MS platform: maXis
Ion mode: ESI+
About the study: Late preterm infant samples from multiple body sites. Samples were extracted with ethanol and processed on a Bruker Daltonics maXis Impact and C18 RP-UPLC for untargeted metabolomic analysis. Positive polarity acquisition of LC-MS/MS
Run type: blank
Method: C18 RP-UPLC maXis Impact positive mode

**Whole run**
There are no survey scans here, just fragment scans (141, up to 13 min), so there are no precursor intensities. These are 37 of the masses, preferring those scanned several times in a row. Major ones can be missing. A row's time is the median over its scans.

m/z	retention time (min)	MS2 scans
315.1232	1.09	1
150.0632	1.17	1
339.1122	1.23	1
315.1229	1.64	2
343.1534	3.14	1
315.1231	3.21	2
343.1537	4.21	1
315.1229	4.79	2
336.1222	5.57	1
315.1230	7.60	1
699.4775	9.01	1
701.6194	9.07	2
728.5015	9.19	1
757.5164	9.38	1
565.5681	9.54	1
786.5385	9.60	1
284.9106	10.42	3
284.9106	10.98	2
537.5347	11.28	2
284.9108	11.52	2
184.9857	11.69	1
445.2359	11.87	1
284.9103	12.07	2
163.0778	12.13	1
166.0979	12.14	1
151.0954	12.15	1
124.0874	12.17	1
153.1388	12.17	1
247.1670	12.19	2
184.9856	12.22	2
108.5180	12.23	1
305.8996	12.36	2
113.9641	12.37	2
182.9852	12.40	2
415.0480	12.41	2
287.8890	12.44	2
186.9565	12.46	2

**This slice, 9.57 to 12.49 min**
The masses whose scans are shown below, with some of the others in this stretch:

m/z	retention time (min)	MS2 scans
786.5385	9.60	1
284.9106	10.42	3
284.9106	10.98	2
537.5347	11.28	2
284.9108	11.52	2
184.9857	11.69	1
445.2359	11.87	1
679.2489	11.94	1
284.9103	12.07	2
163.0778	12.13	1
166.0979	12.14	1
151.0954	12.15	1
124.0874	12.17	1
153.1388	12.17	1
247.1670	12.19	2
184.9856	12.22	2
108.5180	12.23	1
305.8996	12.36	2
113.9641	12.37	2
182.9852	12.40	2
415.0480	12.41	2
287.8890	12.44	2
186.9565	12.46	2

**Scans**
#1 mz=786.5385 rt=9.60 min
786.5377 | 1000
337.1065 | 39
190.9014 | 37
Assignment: Tentative composition C44H78NNaO7P+. Another ion of the same compound would help confirm this.

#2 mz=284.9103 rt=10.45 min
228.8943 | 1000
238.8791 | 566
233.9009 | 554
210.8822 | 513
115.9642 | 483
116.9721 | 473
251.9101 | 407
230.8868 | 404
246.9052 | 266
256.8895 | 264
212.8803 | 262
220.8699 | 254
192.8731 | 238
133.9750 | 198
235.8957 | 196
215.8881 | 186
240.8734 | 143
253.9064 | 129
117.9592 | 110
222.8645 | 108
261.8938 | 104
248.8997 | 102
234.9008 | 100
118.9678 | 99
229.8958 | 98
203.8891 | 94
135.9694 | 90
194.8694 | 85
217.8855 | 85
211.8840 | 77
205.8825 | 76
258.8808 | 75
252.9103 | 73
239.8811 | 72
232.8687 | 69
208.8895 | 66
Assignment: Likely inorganic or metal-containing ion. Confidence 0.80.

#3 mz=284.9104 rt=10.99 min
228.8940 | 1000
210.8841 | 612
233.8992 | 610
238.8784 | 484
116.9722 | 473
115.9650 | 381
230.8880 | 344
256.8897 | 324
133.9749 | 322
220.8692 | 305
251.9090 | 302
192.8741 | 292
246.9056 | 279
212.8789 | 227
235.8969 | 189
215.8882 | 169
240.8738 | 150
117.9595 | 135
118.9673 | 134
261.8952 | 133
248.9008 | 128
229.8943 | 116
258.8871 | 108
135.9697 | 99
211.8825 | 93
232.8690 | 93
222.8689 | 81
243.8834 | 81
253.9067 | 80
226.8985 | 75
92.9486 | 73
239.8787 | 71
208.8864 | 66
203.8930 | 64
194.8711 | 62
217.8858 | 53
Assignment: Likely inorganic or metal-containing ion. Confidence 0.80.

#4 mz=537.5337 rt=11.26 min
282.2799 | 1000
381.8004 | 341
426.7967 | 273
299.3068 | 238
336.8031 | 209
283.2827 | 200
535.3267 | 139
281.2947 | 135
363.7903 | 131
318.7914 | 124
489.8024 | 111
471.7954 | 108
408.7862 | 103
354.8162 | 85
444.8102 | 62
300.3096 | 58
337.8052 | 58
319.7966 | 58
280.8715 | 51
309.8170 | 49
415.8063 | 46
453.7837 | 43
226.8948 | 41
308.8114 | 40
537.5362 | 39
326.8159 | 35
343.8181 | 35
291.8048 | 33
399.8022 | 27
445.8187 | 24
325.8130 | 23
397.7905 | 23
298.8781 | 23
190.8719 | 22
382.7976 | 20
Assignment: [M+H]+ of C34H68N2O2; a weak lead is N-[2-(hexadecanoylamino)ethyl]hexadecanamide, CCCCCCCCCCCCCCCC(=O)NCCNC(=O)CCCCCCCCCCCCCCC or something close to it. Some main peaks are unassigned, so the spectrum may be mixed.

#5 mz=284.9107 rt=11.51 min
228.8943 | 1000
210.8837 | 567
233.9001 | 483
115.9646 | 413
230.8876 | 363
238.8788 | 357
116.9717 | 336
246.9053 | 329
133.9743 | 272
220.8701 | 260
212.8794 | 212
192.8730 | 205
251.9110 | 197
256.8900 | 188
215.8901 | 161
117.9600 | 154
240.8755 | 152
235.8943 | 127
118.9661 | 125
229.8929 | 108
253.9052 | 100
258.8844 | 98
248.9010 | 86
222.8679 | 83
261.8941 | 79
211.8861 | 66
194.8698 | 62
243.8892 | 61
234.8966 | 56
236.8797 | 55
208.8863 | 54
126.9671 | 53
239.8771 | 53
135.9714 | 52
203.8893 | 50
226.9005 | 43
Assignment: Likely inorganic or metal-containing ion. Confidence 0.80.

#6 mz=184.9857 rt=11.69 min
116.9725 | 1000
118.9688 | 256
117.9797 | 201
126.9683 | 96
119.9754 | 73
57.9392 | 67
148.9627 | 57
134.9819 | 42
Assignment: Likely inorganic or metal-containing ion. Confidence 0.80.

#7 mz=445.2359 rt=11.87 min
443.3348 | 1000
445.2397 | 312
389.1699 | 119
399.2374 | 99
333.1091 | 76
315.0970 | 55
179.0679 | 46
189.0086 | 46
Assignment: Tentative composition C20H39NaO7P+. Some main peaks are unassigned, so the spectrum may be mixed.

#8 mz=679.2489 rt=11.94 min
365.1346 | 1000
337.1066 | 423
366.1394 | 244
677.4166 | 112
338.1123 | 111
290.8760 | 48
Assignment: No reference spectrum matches. Candidate ion formulas, none certain: C29H43O18+ 0.27.

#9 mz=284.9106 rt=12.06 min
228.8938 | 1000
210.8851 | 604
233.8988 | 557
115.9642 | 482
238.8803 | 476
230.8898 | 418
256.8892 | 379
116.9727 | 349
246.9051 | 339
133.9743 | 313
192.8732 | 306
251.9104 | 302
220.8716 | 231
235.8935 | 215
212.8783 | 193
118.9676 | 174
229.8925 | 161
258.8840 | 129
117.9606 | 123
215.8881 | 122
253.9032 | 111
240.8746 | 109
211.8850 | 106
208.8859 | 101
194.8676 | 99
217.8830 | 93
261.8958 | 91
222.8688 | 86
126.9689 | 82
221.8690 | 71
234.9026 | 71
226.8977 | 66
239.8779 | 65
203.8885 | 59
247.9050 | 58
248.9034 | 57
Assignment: Likely inorganic or metal-containing ion. Confidence 0.80.

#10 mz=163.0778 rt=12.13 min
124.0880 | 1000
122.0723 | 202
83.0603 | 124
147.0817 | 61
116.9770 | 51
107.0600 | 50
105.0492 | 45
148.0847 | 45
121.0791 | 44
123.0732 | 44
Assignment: Tentative composition C10H11O2+. Some main peaks are unassigned, so the spectrum may be mixed.

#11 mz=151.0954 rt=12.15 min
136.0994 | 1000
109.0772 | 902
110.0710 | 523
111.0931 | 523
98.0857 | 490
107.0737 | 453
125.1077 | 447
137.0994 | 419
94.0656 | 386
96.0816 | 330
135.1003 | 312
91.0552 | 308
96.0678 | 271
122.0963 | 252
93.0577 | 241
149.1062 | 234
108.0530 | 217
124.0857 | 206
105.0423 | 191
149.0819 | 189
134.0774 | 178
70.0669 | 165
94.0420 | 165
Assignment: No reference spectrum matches. Formula: undetermined. Precursor loses HCN to 124.0857. Small ions: 135.1003 C6H15O3+, 70.0669 C4H8N+. Often a marker: 70.0669 (proline immonium); isomers are possible.

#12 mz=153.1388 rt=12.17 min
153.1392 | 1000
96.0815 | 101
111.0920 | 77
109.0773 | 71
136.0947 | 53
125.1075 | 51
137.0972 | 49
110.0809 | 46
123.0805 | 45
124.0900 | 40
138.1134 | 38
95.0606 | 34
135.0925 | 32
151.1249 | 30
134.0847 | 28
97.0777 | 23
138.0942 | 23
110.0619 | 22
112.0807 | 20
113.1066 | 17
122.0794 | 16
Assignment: Ion formula C9H17N2+; adduct and structure open.

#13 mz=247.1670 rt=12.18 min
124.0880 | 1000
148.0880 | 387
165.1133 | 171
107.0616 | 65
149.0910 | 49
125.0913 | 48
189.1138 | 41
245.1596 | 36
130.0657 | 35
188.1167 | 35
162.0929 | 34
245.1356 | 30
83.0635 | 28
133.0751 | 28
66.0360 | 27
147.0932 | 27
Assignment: Tentative composition C12H19N6+. Confidence 0.74.
Peak formulas, by exact mass:
- 189.1138 = C10H13N4+
- 165.1133 = C8H13N4+
- 148.0880 = C8H10N3+
- 124.0880 = C6H10N3+
- 107.0616 = C6H7N2+

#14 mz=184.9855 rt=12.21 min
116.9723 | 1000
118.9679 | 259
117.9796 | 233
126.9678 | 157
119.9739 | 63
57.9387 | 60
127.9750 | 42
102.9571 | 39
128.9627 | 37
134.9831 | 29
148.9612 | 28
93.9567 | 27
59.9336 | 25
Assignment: Likely inorganic or metal-containing ion. Confidence 0.80.

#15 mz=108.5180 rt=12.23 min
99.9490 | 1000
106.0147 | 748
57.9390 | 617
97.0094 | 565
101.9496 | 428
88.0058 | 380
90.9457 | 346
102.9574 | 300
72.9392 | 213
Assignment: Likely inorganic or metal-containing ion. This scan alone may not settle the call. Confidence 0.78.

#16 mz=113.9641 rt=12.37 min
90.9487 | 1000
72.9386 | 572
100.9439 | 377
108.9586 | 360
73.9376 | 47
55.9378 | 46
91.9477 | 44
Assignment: Likely inorganic or metal-containing ion. Confidence 0.80.

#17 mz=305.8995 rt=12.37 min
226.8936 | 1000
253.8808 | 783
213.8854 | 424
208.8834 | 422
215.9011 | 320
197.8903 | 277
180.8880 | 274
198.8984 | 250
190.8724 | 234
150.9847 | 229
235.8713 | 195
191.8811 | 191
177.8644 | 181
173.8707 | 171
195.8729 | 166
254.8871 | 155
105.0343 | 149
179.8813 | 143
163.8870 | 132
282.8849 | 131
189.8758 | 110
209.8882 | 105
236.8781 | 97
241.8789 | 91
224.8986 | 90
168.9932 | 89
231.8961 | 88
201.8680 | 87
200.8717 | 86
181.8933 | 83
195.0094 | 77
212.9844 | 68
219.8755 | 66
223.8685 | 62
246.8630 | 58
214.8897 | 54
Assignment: Likely inorganic or metal-containing ion. Confidence 0.80.

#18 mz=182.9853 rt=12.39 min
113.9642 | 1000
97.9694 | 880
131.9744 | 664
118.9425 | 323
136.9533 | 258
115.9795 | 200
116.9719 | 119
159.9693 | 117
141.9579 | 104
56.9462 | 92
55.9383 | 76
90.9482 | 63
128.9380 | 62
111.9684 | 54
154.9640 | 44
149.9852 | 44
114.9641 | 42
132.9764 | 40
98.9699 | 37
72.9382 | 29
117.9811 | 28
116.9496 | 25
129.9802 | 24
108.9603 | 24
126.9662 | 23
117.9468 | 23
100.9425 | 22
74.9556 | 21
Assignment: Likely inorganic or metal-containing ion. Confidence 0.80.

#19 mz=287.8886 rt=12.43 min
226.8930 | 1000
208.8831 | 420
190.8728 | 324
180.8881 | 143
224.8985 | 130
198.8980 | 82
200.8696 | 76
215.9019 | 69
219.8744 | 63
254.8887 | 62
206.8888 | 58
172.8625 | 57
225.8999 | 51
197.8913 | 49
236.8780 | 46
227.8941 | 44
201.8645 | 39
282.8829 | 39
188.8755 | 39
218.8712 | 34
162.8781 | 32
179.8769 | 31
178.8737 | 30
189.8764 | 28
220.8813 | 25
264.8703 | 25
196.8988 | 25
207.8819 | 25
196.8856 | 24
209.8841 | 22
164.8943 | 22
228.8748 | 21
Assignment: Likely inorganic or metal-containing ion. Confidence 0.80.

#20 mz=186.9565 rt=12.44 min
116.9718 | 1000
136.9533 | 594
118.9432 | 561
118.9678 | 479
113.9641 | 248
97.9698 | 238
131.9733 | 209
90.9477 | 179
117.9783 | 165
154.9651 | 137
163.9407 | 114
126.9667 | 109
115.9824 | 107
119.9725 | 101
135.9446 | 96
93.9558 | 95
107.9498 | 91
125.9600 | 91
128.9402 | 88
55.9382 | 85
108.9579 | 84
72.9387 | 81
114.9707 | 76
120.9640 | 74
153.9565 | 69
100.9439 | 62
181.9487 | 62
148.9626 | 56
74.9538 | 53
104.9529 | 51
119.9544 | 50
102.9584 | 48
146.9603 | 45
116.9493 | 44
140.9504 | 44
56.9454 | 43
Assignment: Likely inorganic or metal-containing ion. Confidence 0.80.

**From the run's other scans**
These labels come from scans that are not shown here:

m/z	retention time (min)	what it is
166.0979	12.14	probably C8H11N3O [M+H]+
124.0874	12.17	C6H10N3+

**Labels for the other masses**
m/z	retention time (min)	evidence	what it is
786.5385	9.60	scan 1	tentatively C44H78NNaO7P+
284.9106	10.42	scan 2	probably an inorganic or metal-containing ion
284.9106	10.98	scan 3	probably an inorganic or metal-containing ion
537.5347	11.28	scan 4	tentatively N-[2-(hexadecanoylamino)ethyl]hexadecanamide or an isomer, C34H68N2O2 [M+H]+ (the spectrum may be mixed), usually a lab contaminant
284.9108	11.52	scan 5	probably an inorganic or metal-containing ion
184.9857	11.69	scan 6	probably an inorganic or metal-containing ion
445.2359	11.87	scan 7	tentatively C20H39NaO7P+ (the spectrum may be mixed)
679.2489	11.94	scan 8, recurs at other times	unassigned (perhaps background, or a peak's tail)
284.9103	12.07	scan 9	probably an inorganic or metal-containing ion
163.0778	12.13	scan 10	tentatively C10H11O2+ (the spectrum may be mixed)
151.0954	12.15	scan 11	unassigned
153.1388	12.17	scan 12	probably C9H17N2+
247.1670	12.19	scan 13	tentatively C12H19N6+
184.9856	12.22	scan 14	probably an inorganic or metal-containing ion
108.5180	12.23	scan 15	probably an inorganic or metal-containing ion
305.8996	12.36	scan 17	probably an inorganic or metal-containing ion
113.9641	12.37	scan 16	probably an inorganic or metal-containing ion
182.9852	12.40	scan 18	probably an inorganic or metal-containing ion
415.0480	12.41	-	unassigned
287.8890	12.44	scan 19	probably an inorganic or metal-containing ion
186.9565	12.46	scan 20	probably an inorganic or metal-containing ion